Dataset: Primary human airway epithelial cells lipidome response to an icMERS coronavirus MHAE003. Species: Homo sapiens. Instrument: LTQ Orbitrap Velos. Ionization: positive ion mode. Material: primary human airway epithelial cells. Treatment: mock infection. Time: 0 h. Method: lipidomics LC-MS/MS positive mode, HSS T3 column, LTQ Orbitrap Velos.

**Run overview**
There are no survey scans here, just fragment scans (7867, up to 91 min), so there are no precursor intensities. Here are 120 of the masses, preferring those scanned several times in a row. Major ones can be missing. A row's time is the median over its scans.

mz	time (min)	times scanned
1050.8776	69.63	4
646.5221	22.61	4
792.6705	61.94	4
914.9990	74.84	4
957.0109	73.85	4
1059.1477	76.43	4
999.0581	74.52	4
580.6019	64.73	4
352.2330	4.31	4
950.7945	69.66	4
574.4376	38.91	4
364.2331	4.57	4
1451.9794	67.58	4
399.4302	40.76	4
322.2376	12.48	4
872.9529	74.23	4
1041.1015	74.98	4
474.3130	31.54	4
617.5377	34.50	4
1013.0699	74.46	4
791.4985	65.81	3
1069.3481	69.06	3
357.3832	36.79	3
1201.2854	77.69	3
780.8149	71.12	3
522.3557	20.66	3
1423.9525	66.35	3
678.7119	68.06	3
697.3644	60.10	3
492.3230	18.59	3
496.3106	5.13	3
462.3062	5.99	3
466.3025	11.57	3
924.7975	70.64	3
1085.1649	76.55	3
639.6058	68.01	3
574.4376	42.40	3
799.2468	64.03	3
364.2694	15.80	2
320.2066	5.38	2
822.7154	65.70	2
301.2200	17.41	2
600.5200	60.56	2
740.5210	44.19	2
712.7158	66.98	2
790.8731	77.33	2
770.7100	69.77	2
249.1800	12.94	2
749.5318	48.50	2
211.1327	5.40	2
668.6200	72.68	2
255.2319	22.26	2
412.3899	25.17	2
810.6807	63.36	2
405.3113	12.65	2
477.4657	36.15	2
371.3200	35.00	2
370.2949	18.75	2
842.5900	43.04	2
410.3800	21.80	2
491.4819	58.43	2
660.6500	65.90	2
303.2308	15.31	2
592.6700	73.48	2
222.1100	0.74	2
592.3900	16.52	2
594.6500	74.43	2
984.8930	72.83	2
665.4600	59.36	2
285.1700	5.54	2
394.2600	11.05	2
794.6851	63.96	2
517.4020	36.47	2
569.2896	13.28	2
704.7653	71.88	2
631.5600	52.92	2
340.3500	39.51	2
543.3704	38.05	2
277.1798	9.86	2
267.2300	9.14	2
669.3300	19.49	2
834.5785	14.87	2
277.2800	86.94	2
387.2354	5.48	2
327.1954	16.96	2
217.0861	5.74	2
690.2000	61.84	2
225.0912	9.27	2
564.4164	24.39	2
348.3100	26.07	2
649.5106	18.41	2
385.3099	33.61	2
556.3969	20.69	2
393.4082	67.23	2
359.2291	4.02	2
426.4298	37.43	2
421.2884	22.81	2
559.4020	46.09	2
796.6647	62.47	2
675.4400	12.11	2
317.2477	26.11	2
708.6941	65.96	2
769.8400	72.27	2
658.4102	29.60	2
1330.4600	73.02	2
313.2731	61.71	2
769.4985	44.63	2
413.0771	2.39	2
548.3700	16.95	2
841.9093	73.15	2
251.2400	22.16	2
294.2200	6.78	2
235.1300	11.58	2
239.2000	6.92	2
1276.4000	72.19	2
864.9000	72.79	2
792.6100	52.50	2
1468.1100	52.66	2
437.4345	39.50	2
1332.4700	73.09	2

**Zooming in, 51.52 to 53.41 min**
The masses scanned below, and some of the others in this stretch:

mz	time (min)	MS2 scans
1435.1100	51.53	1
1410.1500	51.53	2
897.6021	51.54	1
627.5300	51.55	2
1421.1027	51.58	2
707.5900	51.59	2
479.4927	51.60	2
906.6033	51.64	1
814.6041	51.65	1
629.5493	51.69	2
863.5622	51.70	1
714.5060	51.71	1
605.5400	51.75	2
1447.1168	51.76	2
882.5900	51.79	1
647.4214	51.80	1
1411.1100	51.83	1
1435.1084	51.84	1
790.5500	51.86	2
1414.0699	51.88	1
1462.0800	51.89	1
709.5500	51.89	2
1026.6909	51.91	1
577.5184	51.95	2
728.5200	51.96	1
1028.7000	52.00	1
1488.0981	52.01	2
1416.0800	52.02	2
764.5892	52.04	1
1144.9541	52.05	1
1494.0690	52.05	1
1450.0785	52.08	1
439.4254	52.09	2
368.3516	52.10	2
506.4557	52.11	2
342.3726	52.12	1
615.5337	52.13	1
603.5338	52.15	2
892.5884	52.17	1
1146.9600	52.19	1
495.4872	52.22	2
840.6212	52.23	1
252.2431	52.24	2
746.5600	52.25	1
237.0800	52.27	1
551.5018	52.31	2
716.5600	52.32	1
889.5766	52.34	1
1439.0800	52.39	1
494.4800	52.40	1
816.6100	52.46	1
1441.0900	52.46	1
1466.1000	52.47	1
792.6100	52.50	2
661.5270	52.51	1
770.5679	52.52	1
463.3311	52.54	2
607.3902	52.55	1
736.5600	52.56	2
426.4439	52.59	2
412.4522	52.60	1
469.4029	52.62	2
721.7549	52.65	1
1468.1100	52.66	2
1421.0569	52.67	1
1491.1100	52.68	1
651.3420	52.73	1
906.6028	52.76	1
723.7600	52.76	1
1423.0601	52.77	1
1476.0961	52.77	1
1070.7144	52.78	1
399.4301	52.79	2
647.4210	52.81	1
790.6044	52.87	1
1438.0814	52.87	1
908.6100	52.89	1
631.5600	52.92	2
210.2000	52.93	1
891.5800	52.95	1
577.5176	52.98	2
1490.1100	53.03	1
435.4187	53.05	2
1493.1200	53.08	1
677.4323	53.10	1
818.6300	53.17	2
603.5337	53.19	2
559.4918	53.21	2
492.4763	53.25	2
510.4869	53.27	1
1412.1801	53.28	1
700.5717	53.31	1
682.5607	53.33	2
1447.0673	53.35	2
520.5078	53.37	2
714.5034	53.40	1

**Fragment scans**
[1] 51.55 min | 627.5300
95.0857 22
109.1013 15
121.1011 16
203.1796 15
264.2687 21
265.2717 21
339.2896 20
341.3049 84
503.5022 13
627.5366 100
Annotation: Best ion formula, uncertain: C41H71O4+. A better scan would help confirm this.
Peak formulas, by exact mass: 627.5366 = precursor; 341.3049 = C21H41O3+; 339.2896 = C21H39O3+; 203.1796 = C15H23+; 121.1011 = C9H13+; 109.1013 = C8H13+; 95.0857 = C7H11+

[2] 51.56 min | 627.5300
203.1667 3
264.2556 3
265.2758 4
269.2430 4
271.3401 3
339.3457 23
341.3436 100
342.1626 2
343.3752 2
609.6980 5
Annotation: Best ion formula, uncertain: C41H71O4+.
Peak formulas, by exact mass: 341.3436 = C22H45O2+

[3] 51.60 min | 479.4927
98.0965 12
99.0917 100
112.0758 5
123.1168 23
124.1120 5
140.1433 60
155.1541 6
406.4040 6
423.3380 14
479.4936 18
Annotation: Ion C31H63N2O+, likely [M+H]+ of C31H62N2O; structure open.
Peak formulas, by exact mass: 479.4936 = precursor; 406.4040 = C27H52NO+; 155.1541 = C9H19N2+; 140.1433 = C9H18N+; 124.1120 = C8H14N+; 123.1168 = C9H15+; 112.0758 = C6H10NO+; 99.0917 = C5H11N2+; 98.0965 = C6H12N+
Possible structures for C31H62N2O [M+H]+ (probability): CCCCCCCCCCCCCCCCCCCCCC(=O)NC1CC(C)(C)NC(C)(C)C1 (in silico) (0.18); not listed (0.82)

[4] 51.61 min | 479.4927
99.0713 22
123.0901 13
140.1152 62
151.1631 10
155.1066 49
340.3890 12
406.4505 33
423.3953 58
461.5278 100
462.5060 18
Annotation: Ion formula C31H63N2O+; adduct and structure open. A better scan would help confirm this. Some main peaks are unassigned, so the spectrum may be mixed.

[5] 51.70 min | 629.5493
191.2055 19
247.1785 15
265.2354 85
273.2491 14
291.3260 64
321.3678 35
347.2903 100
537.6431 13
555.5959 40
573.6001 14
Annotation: Best ion formula, uncertain: C41H73O4+. Some main peaks are unassigned, so the spectrum may be mixed.

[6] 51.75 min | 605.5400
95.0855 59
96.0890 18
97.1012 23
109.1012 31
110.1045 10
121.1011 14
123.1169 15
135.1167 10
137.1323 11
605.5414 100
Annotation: Low-mass fragments fit 137.1323 C10H17+, 135.1167 C10H15+, 123.1169 C9H15+, 121.1011 C9H13+, 109.1012 C8H13+, 97.1012 C7H13+, 95.0855 C7H11+. No confident formula. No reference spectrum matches.

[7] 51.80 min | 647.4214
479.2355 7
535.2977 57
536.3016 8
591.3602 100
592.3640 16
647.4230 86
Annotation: Neutral losses: C4H8 to 591.3602. Tentative formulas, best first: C41H60O4P+ 0.12. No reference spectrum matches.

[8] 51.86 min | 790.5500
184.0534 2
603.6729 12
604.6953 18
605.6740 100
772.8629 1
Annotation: Best ion formula, uncertain: C42H79NO10P+. The selected precursor is its M+2 isotope peak.

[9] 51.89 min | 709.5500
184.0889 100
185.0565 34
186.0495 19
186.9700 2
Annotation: Best ion formula, uncertain: C37H78N2O8P+.

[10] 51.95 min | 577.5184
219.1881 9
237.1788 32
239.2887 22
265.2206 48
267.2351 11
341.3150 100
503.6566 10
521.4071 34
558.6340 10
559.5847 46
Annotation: Ion formula C37H69O4+; adduct and structure open. A better scan would help confirm this. Some main peaks are unassigned, so the spectrum may be mixed.

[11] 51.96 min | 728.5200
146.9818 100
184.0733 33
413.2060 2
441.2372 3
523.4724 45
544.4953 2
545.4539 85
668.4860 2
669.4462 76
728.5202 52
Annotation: Ion C38H76NNaO8P+, likely [M+Na]+ of C38H76NO8P; structure open.
Peak formulas, by exact mass: 728.5202 = precursor; 669.4462 = C35H67NaO8P+; 146.9818 = C2H5NaO4P+

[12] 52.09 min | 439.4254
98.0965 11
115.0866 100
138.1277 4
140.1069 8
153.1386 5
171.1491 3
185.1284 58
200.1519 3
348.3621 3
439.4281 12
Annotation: Tentative formulas, best first: C27H55N2O2+ 0.72. Top candidate: [M+H]+ of C27H54N2O2. Assuming C27H55N2O2+: fragments: 185.1284 C9H17N2O2+, 153.1386 C9H17N2+, 140.1069 C8H14NO+, 138.1277 C9H16N+, 115.0866 C5H11N2O+, 98.0965 C6H12N+. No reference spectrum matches.

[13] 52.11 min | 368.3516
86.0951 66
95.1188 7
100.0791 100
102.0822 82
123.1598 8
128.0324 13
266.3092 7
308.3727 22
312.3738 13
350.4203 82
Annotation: Best ion formula, uncertain: C23H46NO2+. Some main peaks are unassigned, so the spectrum may be mixed.

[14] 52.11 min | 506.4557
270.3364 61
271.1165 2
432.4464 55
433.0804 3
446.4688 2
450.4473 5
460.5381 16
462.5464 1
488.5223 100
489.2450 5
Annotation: Ion formula C32H60NO3+; adduct and structure open. A better scan would help confirm this. Some main peaks are unassigned, so the spectrum may be mixed.

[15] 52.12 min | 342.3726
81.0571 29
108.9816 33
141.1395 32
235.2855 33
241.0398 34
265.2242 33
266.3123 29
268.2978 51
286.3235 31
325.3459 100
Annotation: Best ion formula, uncertain: C22H48NO+.

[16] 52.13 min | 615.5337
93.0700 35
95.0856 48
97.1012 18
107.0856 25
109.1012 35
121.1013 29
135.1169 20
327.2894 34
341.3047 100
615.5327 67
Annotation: Best ion formula, uncertain: C40H71O4+.
Peak formulas, by exact mass: 615.5327 = precursor; 341.3047 = C21H41O3+; 327.2894 = C20H39O3+; 135.1169 = C10H15+; 121.1013 = C9H13+; 109.1012 = C8H13+; 107.0856 = C8H11+; 97.1012 = C7H13+; 95.0856 = C7H11+; 93.0700 = C7H9+

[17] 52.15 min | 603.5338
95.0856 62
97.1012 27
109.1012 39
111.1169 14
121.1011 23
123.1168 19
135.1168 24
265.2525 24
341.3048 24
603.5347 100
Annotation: Ion C39H71O4+, likely [M+H-H2O]+ of C39H72O5; structure open. Likely class: Glycerolipids.
Peak formulas, by exact mass: 603.5347 = precursor; 341.3048 = C21H41O3+; 265.2525 = C18H33O+; 135.1168 = C10H15+; 123.1168 = C9H15+; 121.1011 = C9H13+; 111.1169 = C8H15+; 109.1012 = C8H13+; 97.1012 = C7H13+; 95.0856 = C7H11+

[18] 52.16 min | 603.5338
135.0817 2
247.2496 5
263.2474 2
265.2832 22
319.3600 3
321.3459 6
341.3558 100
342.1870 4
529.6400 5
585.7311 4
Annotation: Ion formula C39H71O4+; adduct and structure open. A better scan would help confirm this. Some main peaks are unassigned, so the spectrum may be mixed.

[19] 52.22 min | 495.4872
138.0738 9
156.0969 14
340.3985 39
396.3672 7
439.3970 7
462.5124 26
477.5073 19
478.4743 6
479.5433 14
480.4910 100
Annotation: Ion formula C31H63N2O2+; adduct and structure open. A better scan would help confirm this. Some main peaks are unassigned, so the spectrum may be mixed.

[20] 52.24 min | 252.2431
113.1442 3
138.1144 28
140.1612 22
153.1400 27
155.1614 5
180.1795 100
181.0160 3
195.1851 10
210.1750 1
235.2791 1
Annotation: Best ion formula, uncertain: C15H30N3+. A better scan would help confirm this. Some main peaks are unassigned, so the spectrum may be mixed.

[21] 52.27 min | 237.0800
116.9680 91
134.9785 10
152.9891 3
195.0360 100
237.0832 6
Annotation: Likely inorganic or metal-containing ion.

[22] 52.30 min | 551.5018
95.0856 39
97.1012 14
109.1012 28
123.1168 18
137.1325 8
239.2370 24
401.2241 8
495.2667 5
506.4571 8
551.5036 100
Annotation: Ion formula C35H67O4+; adduct and structure open. Likely class: Glycerolipids.
Peak formulas, by exact mass: 551.5036 = precursor; 239.2370 = C16H31O+; 137.1325 = C10H17+; 123.1168 = C9H15+; 109.1012 = C8H13+; 97.1012 = C7H13+; 95.0856 = C7H11+

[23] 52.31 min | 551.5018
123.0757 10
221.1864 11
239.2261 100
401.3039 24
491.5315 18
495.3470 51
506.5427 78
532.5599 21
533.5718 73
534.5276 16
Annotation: Ion formula C35H67O4+; adduct and structure open. A better scan would help confirm this.

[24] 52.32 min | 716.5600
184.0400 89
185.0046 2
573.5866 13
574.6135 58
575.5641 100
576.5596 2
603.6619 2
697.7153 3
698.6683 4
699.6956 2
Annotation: Best ion formula, uncertain: C40H79NO7P+. A better scan would help confirm this.
Peak formulas, by exact mass: 184.0400 = C11H6NO2+

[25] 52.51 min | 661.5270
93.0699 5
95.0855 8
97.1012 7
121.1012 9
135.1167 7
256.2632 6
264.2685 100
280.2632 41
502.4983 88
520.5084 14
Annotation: Likely the lipid PE-Cer 34:1;O2 (C36H73N2O6P, [M+H]+).
Peak formulas, by exact mass: 520.5084 = C34H66NO2+; 502.4983 = C34H64NO+; 280.2632 = C18H34NO+; 264.2685 = C18H34N+; 256.2632 = C16H34NO+; 135.1167 = C10H15+; 121.1012 = C9H13+; 97.1012 = C7H13+; 95.0855 = C7H11+; 93.0699 = C7H9+

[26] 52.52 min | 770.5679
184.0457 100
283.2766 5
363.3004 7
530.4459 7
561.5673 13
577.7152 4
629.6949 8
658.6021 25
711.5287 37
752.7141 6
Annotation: Best ion formula, uncertain: C43H81NO8P+.

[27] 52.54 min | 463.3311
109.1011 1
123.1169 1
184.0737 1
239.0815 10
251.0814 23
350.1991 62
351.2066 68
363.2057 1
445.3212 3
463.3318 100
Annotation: Tentatively 1,4-bis(octylamino)anthracene-9,10-dione, CCCCCCCCNc1ccc(NCCCCCCCC)c2c1C(=O)c1ccccc1C2=O or a related isomer (C30H42N2O2, [M+H]+). Likely class: Anthracenes.
Peak formulas, by exact mass: 463.3318 = precursor; 445.3212 = C30H41N2O+; 351.2066 = C22H27N2O2+; 350.1991 = C22H26N2O2+•; 251.0814 = C15H11N2O2+; 239.0815 = C14H11N2O2+
Possible structures for C30H42N2O2 [M+H]+ (probability): 1,4-bis(octylamino)anthracene-9,10-dione, CCCCCCCCNc1ccc(NCCCCCCCC)c2c1C(=O)c1ccccc1C2=O (0.26); 1,4-bis(2-ethylhexylamino)anthracene-9,10-dione, CCCCC(CC)CNc1ccc(NCC(CC)CCCC)c2c1C(=O)c1ccccc1C2=O (0.26); not listed (0.48)

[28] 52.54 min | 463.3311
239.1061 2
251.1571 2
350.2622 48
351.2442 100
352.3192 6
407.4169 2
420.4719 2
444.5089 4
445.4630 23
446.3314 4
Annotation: Tentatively 1,4-bis(octylamino)anthracene-9,10-dione, CCCCCCCCNc1ccc(NCCCCCCCC)c2c1C(=O)c1ccccc1C2=O or a related isomer (C30H42N2O2, [M+H]+). A better scan would help confirm this.
Peak formulas, by exact mass: 351.2442 = C23H31N2O+; 350.2622 = C25H34O+•
Possible structures for C30H42N2O2 [M+H]+ (probability): 1,4-bis(octylamino)anthracene-9,10-dione, CCCCCCCCNc1ccc(NCCCCCCCC)c2c1C(=O)c1ccccc1C2=O (0.23); 1,4-bis(2-ethylhexylamino)anthracene-9,10-dione, CCCCC(CC)CNc1ccc(NCC(CC)CCCC)c2c1C(=O)c1ccccc1C2=O (0.23); not listed (0.54)

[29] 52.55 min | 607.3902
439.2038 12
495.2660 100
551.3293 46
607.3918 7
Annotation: Ion C38H56O4P+, likely [M+H]+ of C38H55O4P; structure open.
Peak formulas, by exact mass: 607.3918 = precursor; 551.3293 = C34H48O4P+; 495.2660 = C30H40O4P+; 439.2038 = C26H32O4P+
Possible structures for C38H55O4P [M+H]+ (probability): CC(C)(C)c1ccc(OP(=O)(Oc2ccc(C(C)(C)C)cc2C(C)(C)C)Oc2ccc(C(C)(C)C)cc2C(C)(C)C)cc1 (in silico) (0.17); (2-tert-butylphenyl) bis(2,4-ditert-butylphenyl) phosphate, CC(C)(C)c1ccc(OP(=O)(Oc2ccccc2C(C)(C)C)Oc2ccc(C(C)(C)C)cc2C(C)(C)C)c(C(C)(C)C)c1 (0.03); not listed (0.80)

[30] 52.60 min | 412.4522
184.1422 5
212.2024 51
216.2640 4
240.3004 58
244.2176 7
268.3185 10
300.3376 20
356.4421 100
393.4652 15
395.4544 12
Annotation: Best ion formula, uncertain: C27H58NO+. A better scan would help confirm this.

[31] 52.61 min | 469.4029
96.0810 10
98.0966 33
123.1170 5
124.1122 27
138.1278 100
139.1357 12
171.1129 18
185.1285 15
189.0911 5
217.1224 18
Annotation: Low-mass fragments fit 138.1278 C9H16N+, 124.1122 C8H14N+, 98.0966 C6H12N+, 96.0810 C6H10N+. No confident formula. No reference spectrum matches.

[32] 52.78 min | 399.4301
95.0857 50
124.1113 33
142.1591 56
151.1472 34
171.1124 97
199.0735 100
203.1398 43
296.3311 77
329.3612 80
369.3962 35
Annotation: Low-mass fragments fit 142.1591 C9H20N+, 95.0857 C7H11+. No confident formula. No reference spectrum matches.

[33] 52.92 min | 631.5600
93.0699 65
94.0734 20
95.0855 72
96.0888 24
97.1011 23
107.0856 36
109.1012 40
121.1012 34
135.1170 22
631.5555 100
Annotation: Low-mass fragments fit 135.1170 C10H15+, 121.1012 C9H13+, 109.1012 C8H13+, 107.0856 C8H11+, 97.1011 C7H13+, 95.0855 C7H11+, 93.0699 C7H9+. No confident formula. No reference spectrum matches.

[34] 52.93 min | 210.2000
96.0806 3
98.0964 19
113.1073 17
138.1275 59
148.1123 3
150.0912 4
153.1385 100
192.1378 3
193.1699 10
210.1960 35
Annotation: No confident formula. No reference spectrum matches.

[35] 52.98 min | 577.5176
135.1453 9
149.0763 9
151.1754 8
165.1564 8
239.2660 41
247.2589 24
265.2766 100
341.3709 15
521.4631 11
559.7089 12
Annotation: Ion formula C37H69O4+; adduct and structure open. A better scan would help confirm this. Some main peaks are unassigned, so the spectrum may be mixed.

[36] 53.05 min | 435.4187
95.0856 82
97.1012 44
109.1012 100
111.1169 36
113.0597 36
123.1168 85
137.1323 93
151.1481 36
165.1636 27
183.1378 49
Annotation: Ion formula C29H55O2+; adduct and structure open.
Peak formulas, by exact mass: 183.1378 = C11H19O2+; 165.1636 = C12H21+; 151.1481 = C11H19+; 137.1323 = C10H17+; 123.1168 = C9H15+; 113.0597 = C6H9O2+; 111.1169 = C8H15+; 109.1012 = C8H13+; 97.1012 = C7H13+; 95.0856 = C7H11+

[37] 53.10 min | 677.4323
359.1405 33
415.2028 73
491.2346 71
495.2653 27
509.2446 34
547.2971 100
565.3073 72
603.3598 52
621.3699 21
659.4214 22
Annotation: Best ion formula, uncertain: C42H62O5P+.
Peak formulas, by exact mass: 659.4214 = C42H60O4P+; 621.3699 = C38H54O5P+; 603.3598 = C38H52O4P+; 565.3073 = C34H46O5P+; 547.2971 = C34H44O4P+; 509.2446 = C30H38O5P+; 495.2653 = C30H40O4P+; 491.2346 = C30H36O4P+; 415.2028 = C24H32O4P+

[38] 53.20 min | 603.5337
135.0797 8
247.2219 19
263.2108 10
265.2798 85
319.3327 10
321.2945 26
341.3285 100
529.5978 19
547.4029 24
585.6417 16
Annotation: Best ion formula, uncertain: C39H71O4+. Some main peaks are unassigned, so the spectrum may be mixed.

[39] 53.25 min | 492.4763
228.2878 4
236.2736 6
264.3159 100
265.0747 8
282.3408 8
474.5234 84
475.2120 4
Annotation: Ion formula C32H62NO2+; adduct and structure open. A better scan would help confirm this. Some main peaks are unassigned, so the spectrum may be mixed.

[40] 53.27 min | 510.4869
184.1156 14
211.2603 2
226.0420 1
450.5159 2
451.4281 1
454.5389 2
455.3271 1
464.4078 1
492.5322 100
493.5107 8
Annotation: Ion formula C32H64NO3+; adduct and structure open. A better scan would help confirm this. Some main peaks are unassigned, so the spectrum may be mixed.

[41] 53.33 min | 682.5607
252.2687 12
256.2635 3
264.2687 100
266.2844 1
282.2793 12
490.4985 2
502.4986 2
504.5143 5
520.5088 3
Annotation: A weak lead: HexCer 34:1;O2, C40H77NO8, [M+H-H2O]+.
Peak formulas, by exact mass: 504.5143 = C34H66NO+; 282.2793 = C18H36NO+; 264.2687 = C18H34N+; 252.2687 = C17H34N+

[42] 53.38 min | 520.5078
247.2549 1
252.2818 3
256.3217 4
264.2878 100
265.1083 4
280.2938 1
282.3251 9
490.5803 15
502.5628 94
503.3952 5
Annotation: Ion formula C34H66NO2+; adduct and structure open. A better scan would help confirm this. Some main peaks are unassigned, so the spectrum may be mixed.

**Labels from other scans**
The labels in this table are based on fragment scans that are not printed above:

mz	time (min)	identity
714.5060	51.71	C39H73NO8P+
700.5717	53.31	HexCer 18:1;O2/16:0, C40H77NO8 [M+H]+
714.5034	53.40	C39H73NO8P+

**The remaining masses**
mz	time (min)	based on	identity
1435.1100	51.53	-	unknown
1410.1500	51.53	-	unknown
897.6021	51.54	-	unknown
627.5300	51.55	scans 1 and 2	tentatively C41H71O4+
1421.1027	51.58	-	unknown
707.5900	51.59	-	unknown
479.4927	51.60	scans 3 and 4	probably C31H62N2O [M+H]+
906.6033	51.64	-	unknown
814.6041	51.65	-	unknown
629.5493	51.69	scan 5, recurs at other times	tentatively C41H73O4+ (the spectrum may be mixed) (perhaps background, or a peak's tail)
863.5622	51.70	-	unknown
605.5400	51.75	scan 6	unknown
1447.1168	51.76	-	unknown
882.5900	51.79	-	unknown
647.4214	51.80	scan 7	unknown
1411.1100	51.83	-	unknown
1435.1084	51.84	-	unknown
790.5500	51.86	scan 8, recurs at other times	perhaps an isotope peak of C42H79NO10P+ (perhaps background, or a peak's tail)
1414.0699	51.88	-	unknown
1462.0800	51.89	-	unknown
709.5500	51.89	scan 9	tentatively C37H78N2O8P+
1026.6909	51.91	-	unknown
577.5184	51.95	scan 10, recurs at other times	probably C37H69O4+ (the spectrum may be mixed) (perhaps background, or a peak's tail)
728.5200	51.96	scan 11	probably C38H76NO8P [M+Na]+
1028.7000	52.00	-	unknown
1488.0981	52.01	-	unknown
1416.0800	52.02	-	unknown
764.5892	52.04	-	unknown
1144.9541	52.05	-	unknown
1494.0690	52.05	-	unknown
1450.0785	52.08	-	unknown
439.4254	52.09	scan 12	unknown
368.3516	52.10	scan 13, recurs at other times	tentatively C23H46NO2+ (the spectrum may be mixed) (perhaps background, or a peak's tail)
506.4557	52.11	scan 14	probably C32H60NO3+ (the spectrum may be mixed)
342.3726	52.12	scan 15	tentatively C22H48NO+
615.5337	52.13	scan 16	tentatively C40H71O4+
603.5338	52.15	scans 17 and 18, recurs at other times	probably C39H72O5 [M+H-H2O]+ (perhaps background, or a peak's tail)
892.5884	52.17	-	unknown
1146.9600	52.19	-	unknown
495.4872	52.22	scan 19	probably C31H63N2O2+ (the spectrum may be mixed)
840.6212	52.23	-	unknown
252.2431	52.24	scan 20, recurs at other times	tentatively C15H30N3+ (the spectrum may be mixed) (perhaps background, or a peak's tail)
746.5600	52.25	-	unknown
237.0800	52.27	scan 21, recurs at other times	probably an inorganic or metal-containing ion (perhaps background, or a peak's tail)
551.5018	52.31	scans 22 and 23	C35H67O4+
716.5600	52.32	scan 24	tentatively C40H79NO7P+
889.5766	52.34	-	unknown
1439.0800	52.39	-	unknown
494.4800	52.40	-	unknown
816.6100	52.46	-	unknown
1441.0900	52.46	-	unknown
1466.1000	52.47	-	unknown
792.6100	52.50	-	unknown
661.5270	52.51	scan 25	likely PE-Cer 34:1;O2, C36H73N2O6P [M+H]+
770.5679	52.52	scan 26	tentatively C43H81NO8P+
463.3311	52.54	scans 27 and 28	tentatively 1,4-bis(octylamino)anthracene-9,10-dione or an isomer, C30H42N2O2 [M+H]+, usually a lab contaminant
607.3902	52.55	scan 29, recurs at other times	probably C38H55O4P [M+H]+ (perhaps background, or a peak's tail)
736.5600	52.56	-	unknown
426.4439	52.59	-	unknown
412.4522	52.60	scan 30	tentatively C27H58NO+
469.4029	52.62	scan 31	unknown
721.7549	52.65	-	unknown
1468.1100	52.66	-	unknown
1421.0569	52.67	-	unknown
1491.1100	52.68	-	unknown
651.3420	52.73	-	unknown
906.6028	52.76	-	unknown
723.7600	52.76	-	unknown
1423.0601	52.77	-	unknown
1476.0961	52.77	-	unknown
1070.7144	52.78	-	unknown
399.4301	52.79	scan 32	unknown
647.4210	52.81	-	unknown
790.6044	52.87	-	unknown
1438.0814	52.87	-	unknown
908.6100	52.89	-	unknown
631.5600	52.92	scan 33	unknown
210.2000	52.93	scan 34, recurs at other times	unknown (perhaps background, or a peak's tail)
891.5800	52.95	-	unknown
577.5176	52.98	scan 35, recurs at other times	probably C37H69O4+ (the spectrum may be mixed) (perhaps background, or a peak's tail)
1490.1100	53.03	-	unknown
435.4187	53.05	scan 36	C29H55O2+
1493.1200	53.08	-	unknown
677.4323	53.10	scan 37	tentatively C42H62O5P+
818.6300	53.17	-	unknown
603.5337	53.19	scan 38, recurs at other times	tentatively C39H71O4+ (the spectrum may be mixed) (perhaps background, or a peak's tail)
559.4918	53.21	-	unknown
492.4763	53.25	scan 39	probably C32H62NO2+ (the spectrum may be mixed)
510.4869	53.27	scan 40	probably C32H64NO3+ (the spectrum may be mixed)
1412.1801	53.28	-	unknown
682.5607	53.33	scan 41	tentatively HexCer 34:1;O2, C40H77NO8 [M+H-H2O]+
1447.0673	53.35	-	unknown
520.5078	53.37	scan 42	probably C34H66NO2+ (the spectrum may be mixed)